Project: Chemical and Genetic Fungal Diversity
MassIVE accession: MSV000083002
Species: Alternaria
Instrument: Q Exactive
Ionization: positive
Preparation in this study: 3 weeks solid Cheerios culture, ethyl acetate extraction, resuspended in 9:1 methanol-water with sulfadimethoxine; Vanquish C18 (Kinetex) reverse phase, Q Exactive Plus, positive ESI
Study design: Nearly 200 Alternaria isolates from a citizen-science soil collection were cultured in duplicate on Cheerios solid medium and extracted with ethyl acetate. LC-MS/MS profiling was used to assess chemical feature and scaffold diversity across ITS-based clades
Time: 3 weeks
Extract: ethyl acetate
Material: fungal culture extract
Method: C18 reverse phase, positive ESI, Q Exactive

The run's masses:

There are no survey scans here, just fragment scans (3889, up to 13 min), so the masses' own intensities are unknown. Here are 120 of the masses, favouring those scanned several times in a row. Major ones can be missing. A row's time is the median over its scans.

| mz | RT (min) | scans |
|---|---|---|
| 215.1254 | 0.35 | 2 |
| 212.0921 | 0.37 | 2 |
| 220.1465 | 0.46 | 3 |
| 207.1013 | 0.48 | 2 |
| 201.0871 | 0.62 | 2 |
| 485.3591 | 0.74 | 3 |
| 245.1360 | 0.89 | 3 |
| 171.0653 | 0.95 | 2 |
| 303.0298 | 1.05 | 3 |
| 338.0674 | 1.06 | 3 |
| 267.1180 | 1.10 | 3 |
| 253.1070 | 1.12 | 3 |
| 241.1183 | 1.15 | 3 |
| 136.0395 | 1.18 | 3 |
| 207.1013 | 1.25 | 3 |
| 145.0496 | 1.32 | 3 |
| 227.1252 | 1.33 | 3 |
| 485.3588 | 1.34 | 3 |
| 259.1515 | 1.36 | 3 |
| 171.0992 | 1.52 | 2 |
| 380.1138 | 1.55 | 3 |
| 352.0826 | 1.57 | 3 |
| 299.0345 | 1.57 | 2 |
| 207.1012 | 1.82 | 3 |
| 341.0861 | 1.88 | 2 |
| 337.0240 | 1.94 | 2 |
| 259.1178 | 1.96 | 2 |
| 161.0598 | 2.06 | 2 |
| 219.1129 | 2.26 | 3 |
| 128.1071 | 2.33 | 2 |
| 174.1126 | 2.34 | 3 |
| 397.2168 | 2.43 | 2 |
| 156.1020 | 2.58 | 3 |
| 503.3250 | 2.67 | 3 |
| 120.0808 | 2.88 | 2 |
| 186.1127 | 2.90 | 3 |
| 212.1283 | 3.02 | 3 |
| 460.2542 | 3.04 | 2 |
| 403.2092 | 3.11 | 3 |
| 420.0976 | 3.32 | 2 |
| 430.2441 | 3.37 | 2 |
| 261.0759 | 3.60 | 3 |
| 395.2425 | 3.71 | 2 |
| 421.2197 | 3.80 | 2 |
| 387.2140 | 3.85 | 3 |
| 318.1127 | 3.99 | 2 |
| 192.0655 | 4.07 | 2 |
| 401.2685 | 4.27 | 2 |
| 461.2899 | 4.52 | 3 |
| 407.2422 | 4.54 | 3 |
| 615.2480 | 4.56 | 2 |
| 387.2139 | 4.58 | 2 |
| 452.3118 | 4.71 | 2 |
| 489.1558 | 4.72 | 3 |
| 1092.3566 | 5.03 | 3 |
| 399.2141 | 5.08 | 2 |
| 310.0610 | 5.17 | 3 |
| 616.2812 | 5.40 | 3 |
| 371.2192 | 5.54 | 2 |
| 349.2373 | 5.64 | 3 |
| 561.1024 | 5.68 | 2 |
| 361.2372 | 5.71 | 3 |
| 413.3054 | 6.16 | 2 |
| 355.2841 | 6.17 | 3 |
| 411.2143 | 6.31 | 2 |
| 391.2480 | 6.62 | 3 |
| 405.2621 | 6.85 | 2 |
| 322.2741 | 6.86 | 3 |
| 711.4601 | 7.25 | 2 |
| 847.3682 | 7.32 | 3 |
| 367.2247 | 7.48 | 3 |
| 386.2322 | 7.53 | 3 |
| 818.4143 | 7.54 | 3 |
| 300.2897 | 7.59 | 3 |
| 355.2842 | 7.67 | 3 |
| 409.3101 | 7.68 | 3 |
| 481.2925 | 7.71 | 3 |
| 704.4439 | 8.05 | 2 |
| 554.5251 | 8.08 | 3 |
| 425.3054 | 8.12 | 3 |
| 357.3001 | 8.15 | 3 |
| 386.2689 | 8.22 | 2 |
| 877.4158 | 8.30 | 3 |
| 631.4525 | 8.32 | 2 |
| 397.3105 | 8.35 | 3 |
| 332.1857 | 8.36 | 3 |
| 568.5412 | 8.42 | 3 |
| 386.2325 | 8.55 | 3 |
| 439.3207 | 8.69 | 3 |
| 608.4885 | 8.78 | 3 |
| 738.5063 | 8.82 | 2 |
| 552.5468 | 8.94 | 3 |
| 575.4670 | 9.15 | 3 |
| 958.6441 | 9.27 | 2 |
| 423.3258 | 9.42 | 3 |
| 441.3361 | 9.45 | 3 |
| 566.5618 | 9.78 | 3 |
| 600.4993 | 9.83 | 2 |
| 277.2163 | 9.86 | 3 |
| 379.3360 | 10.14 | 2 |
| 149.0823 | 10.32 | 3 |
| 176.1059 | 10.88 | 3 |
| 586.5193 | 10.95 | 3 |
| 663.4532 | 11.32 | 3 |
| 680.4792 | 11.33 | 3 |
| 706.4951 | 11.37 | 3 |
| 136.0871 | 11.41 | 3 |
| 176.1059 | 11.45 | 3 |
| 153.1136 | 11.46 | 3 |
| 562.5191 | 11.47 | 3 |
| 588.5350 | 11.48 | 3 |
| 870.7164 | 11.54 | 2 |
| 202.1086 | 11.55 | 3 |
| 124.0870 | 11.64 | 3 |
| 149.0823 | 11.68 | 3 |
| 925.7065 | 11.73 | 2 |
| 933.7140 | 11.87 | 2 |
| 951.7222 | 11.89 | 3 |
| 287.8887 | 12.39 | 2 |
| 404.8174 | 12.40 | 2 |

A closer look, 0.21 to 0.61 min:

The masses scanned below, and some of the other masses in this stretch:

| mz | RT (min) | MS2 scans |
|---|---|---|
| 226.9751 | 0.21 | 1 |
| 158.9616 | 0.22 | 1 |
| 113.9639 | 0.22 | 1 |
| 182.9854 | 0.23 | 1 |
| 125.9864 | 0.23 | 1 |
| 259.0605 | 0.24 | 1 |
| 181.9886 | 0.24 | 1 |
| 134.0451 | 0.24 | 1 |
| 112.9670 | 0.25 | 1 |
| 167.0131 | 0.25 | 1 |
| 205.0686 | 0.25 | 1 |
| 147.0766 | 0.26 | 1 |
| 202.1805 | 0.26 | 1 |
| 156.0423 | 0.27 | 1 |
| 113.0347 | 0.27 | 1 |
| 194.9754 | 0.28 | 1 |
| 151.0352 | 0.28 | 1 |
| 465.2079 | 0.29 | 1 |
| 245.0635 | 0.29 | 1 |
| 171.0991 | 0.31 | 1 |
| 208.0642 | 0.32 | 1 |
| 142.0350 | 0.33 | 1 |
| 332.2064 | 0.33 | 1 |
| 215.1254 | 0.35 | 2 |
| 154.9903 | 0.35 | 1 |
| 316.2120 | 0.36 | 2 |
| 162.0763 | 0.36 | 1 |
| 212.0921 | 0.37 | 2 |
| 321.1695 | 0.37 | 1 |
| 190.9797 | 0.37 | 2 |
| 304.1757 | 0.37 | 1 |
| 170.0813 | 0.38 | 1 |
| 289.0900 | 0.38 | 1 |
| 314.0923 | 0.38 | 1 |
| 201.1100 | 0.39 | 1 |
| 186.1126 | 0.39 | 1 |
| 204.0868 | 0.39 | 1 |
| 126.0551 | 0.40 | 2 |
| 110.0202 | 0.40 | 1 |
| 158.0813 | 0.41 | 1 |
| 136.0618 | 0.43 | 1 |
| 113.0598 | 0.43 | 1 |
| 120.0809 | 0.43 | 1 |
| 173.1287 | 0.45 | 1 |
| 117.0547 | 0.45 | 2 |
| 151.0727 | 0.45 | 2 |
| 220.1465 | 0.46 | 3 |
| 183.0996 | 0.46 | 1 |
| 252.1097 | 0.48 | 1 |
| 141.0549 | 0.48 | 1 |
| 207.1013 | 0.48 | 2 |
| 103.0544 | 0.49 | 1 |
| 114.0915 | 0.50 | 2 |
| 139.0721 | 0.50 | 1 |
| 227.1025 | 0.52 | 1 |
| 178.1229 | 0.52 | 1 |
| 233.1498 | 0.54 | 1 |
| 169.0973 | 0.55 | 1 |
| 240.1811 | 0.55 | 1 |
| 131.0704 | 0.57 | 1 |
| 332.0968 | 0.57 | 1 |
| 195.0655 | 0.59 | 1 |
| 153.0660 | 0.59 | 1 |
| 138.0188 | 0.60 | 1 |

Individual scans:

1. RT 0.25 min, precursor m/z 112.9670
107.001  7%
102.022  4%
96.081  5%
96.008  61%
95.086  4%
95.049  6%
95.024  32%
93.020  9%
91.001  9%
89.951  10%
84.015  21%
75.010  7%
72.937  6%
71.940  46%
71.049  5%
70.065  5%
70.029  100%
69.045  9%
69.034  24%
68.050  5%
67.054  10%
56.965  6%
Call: Formula: undetermined. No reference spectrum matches.

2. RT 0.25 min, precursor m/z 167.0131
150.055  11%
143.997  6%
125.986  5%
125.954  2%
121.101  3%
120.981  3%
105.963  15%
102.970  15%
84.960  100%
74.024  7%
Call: Likely inorganic or metal-containing ion. (p = 0.80)

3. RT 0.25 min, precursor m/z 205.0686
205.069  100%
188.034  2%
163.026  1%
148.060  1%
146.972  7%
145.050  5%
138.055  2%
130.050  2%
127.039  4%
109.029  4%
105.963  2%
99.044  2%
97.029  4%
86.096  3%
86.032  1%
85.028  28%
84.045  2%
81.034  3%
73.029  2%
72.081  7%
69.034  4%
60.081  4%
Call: Fragments: 145.050 C6H9O4+, 109.029 C6H5O2+, 85.028 C4H5O2+. Likely Mannitol, OCC(O)C(O)C(O)C(O)CO or a close isomer (C6H14O6, [M+Na]+). (p = 0.86)

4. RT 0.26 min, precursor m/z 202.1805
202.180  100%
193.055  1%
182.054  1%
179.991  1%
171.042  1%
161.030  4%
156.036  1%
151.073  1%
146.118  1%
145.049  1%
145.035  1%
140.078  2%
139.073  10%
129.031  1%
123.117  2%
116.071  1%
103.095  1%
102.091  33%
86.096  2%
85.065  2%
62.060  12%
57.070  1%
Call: Fragments: 102.091 C5H12NO+, 62.060 C2H8NO+. Likely 4-Hydroxy-1-(2-hydroxyethyl)-2,2,6,6-tetramethylpiperidine, CC1(C)CC(O)CC(C)(C)N1CCO (C11H23NO2, [M+H]+). (p = 0.74).
Chance of each structure for C11H23NO2 [M+H]+: 4-Hydroxy-1-(2-hydroxyethyl)-2,2,6,6-tetramethylpiperidine, CC1(C)CC(O)CC(C)(C)N1CCO 0.74; 1-(2-hydroxyethyl)-2,2,5,6-tetramethylpiperidin-4-ol, CC1C(O)CC(C)(C)N(CCO)C1C 0.04; 1-(2-hydroxyethyl)-2,2,5,5-tetramethylpiperidin-4-ol, CC1(C)CN(CCO)C(C)(C)CC1O 0.04; not listed 0.18

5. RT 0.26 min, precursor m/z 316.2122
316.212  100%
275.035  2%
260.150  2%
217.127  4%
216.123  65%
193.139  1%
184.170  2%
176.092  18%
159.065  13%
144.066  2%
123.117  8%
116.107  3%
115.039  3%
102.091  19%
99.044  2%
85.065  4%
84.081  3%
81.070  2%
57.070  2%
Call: Tentatively COC(=O)CCC(=O)OCCN1C(C)(C)CC(O)CC1(C)C (C16H29NO5, [M+H]+). (p = 0.65).
Chance of each structure for C16H29NO5 [M+H]+: COC(=O)CCC(=O)OCCN1C(C)(C)CC(O)CC1(C)C 0.65; C=C(CC(=O)OC)OOCCN1C(C)(C)CC(O)CC1(C)C 0.06; COC(=O)CCC(=O)OCCN1C(C)(C)CCC(O)C1(C)C 0.03; not listed 0.26

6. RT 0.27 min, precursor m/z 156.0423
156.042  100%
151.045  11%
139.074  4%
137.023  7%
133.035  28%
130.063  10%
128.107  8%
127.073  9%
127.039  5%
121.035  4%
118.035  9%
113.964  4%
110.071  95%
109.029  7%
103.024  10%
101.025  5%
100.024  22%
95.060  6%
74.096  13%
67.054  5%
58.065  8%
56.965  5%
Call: Best ion formula, uncertain: C3H11NO4P+. This spectrum alone may not be enough to confirm it. Much of the strong signal is not assigned to this ion.

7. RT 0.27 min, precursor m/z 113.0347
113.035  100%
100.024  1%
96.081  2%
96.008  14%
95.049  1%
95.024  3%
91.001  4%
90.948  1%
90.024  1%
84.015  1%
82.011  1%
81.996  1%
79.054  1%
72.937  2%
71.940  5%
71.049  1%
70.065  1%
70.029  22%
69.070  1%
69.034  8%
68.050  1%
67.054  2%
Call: Mass differences fit NH3 to 96.008, H2O to 95.024, HNCO to 70.029. C4H5N2O2+; most likely C4H4N2O2 as [M+H]+. No structure assigned. A better scan would help confirm this. (p = 0.93).
Chance of each structure for C4H4N2O2 [M+H]+: Uracil, O=c1cc[nH]c(=O)[nH]1 0.24; 4-iminooxazin-3-one, N=c1cco[nH]c1=O 0.05; not listed 0.71

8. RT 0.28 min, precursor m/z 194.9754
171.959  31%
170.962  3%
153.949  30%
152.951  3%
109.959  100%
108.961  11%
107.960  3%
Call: Likely inorganic or metal-containing ion. (p = 0.80)

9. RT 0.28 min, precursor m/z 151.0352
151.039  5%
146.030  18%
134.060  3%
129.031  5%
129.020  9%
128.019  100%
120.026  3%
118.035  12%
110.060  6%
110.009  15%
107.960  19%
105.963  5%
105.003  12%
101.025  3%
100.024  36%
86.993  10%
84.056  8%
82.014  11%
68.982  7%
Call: Reads as magnesium adduct ion (MgC5H7N2O2+). (p = 0.79)

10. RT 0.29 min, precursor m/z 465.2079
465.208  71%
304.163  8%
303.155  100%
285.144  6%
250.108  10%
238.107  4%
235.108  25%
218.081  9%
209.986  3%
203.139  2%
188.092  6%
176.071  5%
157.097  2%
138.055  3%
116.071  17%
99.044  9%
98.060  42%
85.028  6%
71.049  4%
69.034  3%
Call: Mass differences fit C6H10O5 to 303.155. Peaks explained: 303.155 C13H23N2O6+, 235.108 C12H15N2O3+, 98.060 C5H8NO+. [M+H]+ of C19H32N2O11; a weak lead is COC1=C(NC(CCC(N)=O)COC2OC(CO)C(O)C(O)C2O)CC(O)(CO)CC1=O or something close to it. (p = 0.52).
Chance of each structure for C19H32N2O11 [M+H]+: COC1=C(NC(CCC(N)=O)COC2OC(CO)C(O)C(O)C2O)CC(O)(CO)CC1=O 0.26; COC1=C(NC(CCC(N)=O)COC2C(CO)OC(O)C(O)C2O)CC(O)(CO)CC1=O 0.13; not listed 0.61

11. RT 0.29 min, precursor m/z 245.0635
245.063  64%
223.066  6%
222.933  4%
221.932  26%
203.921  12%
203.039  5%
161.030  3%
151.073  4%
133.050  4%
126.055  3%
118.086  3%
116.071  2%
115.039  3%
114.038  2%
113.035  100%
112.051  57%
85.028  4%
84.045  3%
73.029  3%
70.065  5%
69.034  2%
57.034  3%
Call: Fragments with one fitting formula: 113.035 C4H5N2O2+, 112.051 C4H6N3O+, 70.065 C4H8N+. Formula: undetermined. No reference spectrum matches.

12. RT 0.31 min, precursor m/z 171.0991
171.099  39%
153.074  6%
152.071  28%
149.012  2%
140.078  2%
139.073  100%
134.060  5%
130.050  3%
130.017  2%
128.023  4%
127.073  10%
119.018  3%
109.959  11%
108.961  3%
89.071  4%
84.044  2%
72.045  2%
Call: Mass differences fit CH4O to 139.073. Likely 2-N-(methoxymethyl)-1,3,5-triazine-2,4,6-triamine, COCNc1nc(N)nc(N)n1 (C5H10N6O, [M+H]+). (p = 0.72). Likely class: Triazines.
Chance of each structure for C5H10N6O [M+H]+: 2-N-(methoxymethyl)-1,3,5-triazine-2,4,6-triamine, COCNc1nc(N)nc(N)n1 0.72; not listed 0.28

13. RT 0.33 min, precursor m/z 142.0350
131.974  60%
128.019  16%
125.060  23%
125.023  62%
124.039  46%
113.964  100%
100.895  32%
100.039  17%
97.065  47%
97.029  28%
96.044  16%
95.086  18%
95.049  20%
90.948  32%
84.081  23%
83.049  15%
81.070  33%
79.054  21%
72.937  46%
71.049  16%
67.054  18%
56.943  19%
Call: Formula: undetermined. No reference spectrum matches.

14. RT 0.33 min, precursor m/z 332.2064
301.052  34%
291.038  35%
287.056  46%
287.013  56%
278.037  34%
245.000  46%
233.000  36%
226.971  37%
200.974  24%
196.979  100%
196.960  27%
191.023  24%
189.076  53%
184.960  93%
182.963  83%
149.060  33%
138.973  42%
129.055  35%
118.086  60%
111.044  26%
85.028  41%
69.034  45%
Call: Best ion formula, uncertain: C16H30NO6+. A better scan would help confirm this. Much of the strong signal is not assigned to this ion.

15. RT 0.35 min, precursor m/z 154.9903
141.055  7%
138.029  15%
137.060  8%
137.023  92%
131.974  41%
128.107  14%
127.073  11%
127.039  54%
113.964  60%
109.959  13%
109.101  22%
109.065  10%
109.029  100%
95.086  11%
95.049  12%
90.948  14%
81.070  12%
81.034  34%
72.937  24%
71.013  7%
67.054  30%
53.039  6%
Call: Reads as iron adduct ion (FeC4H7N2O+). (p = 0.93)

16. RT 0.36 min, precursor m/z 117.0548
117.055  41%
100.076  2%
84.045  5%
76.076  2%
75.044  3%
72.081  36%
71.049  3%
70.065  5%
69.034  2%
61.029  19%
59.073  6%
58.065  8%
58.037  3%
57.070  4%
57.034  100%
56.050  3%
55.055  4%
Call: Mass differences fit C2H4O2 to 57.034. Assigned product ions: 61.029 C2H5O2+, 57.034 C3H5O+. C5H9O3+; most likely C5H8O3 as [M+H]+. No structure assigned. (p = 0.84)

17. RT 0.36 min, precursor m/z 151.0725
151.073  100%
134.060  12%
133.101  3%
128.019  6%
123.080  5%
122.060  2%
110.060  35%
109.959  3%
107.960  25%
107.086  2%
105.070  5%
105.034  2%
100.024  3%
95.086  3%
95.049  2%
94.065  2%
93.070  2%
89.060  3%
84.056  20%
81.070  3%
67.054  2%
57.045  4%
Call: Fragments with one fitting formula: 110.060 C6H8NO+, 95.086 C7H11+, 84.056 C3H6N3+, 81.070 C6H9+, 57.045 C2H5N2+. Formula: undetermined. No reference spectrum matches.

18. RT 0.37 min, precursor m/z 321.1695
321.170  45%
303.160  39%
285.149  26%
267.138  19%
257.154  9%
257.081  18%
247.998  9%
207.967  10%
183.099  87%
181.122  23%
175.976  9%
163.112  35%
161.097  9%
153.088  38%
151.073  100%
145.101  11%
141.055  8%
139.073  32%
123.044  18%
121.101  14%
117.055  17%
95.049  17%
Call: Mass differences fit H2O to 303.160, 2 H2O to 285.149, 3 H2O to 267.138. The ion is C18H25O5+. A better scan would help confirm this. Much of the strong signal is not assigned to this ion.

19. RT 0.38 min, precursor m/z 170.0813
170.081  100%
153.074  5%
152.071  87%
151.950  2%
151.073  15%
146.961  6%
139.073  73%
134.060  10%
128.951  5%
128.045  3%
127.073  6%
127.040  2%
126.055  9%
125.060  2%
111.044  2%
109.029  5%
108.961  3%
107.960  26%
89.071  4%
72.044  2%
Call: Mass differences fit H2O to 152.071, 2 H2O to 134.060. Assigned product ions: 152.071 C8H10NO2+, 134.060 C8H8NO+, 126.055 C6H8NO2+, 109.029 C6H5O2+. C8H12NO3+; most likely C8H11NO3 as [M+H]+. No structure assigned.

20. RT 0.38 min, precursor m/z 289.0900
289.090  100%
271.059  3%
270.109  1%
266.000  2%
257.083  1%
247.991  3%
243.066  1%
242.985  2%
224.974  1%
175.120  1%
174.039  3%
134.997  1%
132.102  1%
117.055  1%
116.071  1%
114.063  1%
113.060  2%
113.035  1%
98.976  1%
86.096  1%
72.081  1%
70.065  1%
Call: Best ion formula, uncertain: C15H14NO5+. The selected precursor is its M+1 isotope peak.

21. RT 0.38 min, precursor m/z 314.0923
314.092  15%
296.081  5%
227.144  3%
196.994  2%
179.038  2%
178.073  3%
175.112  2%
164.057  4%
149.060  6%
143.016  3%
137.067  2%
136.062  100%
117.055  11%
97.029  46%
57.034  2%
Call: Likely 5'-Deoxy-5'-(methylsulfinyl)adenosine, C[S+]([O-])CC1OC(n2cnc3c(N)ncnc32)C(O)C1O (C11H15N5O4S, [M+H]+). (p = 0.71).
Chance of each structure for C11H15N5O4S [M+H]+: 5'-Deoxy-5'-(methylsulfinyl)adenosine, C[S+]([O-])CC1OC(n2cnc3c(N)ncnc32)C(O)C1O 0.71; not listed 0.29

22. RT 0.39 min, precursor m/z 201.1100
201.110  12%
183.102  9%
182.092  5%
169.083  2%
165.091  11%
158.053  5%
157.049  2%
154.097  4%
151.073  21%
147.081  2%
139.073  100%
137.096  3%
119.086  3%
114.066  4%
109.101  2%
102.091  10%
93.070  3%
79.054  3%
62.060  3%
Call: C6H13N6O2+; most likely C6H12N6O2 as [M+H]+. No structure assigned. (p = 0.81).
Chance of each structure for C6H12N6O2 [M+H]+: COCNc1nc(N)nc(NCO)n1 0.24; not listed 0.76

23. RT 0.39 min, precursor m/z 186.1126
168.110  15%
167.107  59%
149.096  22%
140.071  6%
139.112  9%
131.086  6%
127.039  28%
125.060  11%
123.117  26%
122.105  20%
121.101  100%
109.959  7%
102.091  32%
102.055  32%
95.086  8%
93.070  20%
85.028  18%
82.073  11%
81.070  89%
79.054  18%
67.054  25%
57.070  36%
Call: Mass differences fit C3H9N to 127.039, C5H7NO3 to 57.070. C9H16NO3+; most likely C9H15NO3 as [M+H]+. No structure assigned. A better scan would help confirm this. (p = 0.77).
Chance of each structure for C9H15NO3 [M+H]+: CC(=O)CC(=O)NC(=O)CC(C)C (in silico) 0.06; 2-methyl-N-(3-oxobutanoyl)butanamide, CCC(C)C(=O)NC(=O)CC(C)=O 0.05; N-(3-oxobutanoyl)pentanamide, CCCCC(=O)NC(=O)CC(C)=O 0.04; not listed 0.85

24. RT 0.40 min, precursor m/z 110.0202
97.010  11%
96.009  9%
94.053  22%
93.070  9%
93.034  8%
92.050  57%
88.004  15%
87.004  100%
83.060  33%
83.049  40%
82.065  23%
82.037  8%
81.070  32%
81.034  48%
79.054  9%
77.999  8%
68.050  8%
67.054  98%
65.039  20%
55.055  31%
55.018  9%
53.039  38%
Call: Fragments with one fitting formula: 65.039 C5H5+, 55.018 C3H3O+. Formula: undetermined. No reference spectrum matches.

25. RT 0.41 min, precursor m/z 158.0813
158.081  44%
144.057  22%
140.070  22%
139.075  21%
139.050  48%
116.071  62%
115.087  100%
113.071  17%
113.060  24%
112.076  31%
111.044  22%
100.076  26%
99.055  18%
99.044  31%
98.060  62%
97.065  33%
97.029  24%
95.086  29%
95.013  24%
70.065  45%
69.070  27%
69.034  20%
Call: Mass differences fit C2H2O to 116.071, CH3NO to 113.060, CH2O2 to 112.076, C2H4O2 to 98.060. C7H12NO3+; most likely C7H11NO3 as [M+H]+. No structure assigned. (p = 0.77).
Chance of each structure for C7H11NO3 [M+H]+: Paramethadione, CCC1(C)OC(=O)N(C)C1=O 0.06; N-acetylproline, CC(=O)N1CCCC1C(=O)O 0.04; not listed 0.90

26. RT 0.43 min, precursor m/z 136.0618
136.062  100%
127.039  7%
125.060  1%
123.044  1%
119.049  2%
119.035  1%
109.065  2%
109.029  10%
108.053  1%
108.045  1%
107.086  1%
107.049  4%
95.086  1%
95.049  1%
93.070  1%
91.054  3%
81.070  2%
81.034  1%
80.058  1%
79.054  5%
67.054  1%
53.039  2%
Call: Best ion formula, uncertain: C5H6N5+.

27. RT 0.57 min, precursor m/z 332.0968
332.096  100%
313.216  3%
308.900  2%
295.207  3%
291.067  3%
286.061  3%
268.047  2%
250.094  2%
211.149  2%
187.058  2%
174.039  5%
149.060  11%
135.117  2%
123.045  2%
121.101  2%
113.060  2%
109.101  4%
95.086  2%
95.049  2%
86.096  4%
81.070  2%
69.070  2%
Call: C12H15N5NaO5+; most likely C12H15N5O5 as [M+Na]+. No structure assigned. This ion alone may not settle the call. (p = 0.79)

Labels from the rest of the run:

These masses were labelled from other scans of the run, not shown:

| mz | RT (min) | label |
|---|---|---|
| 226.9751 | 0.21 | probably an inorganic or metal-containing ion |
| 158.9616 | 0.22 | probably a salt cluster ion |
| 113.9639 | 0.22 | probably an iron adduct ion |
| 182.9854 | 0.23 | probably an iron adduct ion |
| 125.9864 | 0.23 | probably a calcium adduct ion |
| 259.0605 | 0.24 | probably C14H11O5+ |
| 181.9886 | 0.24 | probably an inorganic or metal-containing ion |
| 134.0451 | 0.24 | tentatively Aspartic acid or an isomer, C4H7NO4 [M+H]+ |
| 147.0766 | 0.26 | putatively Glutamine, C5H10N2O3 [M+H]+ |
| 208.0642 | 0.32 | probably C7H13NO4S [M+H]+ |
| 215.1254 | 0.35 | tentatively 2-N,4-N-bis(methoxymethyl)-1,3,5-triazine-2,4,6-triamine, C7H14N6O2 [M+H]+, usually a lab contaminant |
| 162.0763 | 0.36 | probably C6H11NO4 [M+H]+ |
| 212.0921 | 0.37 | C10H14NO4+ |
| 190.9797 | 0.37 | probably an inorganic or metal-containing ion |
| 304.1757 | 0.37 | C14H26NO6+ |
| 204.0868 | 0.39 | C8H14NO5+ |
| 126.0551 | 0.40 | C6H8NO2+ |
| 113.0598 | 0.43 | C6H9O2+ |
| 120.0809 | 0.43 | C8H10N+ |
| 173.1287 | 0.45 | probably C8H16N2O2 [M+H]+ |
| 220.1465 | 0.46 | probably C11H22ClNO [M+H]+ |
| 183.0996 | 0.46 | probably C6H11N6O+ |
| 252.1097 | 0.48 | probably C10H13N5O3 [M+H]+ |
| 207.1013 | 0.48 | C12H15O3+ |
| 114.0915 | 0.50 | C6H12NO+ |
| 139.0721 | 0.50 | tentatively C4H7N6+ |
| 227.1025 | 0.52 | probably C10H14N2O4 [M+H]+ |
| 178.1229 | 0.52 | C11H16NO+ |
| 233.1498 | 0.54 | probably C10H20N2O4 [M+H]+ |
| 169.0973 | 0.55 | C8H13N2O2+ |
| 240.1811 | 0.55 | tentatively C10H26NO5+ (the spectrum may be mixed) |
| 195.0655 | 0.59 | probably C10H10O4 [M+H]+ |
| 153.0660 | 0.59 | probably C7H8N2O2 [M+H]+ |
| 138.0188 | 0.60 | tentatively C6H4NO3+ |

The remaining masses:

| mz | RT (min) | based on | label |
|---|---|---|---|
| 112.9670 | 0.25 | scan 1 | unlabelled |
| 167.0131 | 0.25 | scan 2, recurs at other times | probably an inorganic or metal-containing ion (perhaps background, or a peak's tail) |
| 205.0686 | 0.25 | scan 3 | likely Mannitol or an isomer, C6H14O6 [M+Na]+ |
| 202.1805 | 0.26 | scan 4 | likely 4-Hydroxy-1-(2-hydroxyethyl)-2,2,6,6-tetramethylpiperidine, C11H23NO2 [M+H]+, usually a lab contaminant |
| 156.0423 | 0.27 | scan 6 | tentatively C3H11NO4P+ (the spectrum may be mixed) |
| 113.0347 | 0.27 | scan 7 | probably C4H4N2O2 [M+H]+ |
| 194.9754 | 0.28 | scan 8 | probably an inorganic or metal-containing ion |
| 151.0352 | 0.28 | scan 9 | probably a magnesium adduct ion |
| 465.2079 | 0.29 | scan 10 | tentatively COC1=C(NC(CCC(N)=O)COC2OC(CO)C(O)C(O)C2O)CC(O)(CO)CC1=O or an isomer, C19H32N2O11 [M+H]+ |
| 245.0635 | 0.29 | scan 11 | unlabelled |
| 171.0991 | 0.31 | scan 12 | likely 2-N-(methoxymethyl)-1,3,5-triazine-2,4,6-triamine, C5H10N6O [M+H]+ |
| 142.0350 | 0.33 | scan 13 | unlabelled |
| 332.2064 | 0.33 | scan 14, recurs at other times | tentatively C16H30NO6+ (the spectrum may be mixed) (perhaps background, or a peak's tail) |
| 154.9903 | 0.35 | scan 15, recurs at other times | probably an iron adduct ion (perhaps background, or a peak's tail) |
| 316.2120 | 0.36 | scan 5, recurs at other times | tentatively COC(=O)CCC(=O)OCCN1C(C)(C)CC(O)CC1(C)C, C16H29NO5 [M+H]+, usually a lab contaminant (perhaps background, or a peak's tail) |
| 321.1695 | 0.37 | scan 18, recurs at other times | probably C18H25O5+ (the spectrum may be mixed) (perhaps background, or a peak's tail) |
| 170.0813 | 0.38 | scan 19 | probably C8H11NO3 [M+H]+ |
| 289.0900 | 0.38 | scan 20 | perhaps an isotope peak of C15H14NO5+ |
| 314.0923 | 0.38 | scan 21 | likely 5'-Deoxy-5'-(methylsulfinyl)adenosine, C11H15N5O4S [M+H]+ |
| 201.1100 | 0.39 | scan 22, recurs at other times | probably C6H12N6O2 [M+H]+ (perhaps background, or a peak's tail) |
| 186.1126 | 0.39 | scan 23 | probably C9H15NO3 [M+H]+ |
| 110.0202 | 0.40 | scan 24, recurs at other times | unlabelled (perhaps background, or a peak's tail) |
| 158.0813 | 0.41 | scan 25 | probably C7H11NO3 [M+H]+ |
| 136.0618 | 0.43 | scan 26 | tentatively C5H6N5+ |
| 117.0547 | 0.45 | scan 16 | probably C5H8O3 [M+H]+ |
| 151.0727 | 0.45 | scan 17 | unlabelled |
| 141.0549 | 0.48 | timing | probably [M+H-NH3]+ of the molecule that gives 158.0813 (C7H11NO3) |
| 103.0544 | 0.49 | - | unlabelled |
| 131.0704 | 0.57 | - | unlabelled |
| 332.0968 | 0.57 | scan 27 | probably C12H15N5O5 [M+Na]+ |

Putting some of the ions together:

- At 0.41 min, 2 masses probably come from one molecule, C7H11NO3: 158.0813 [M+H]+ and 141.0549 [M+H-NH3]+.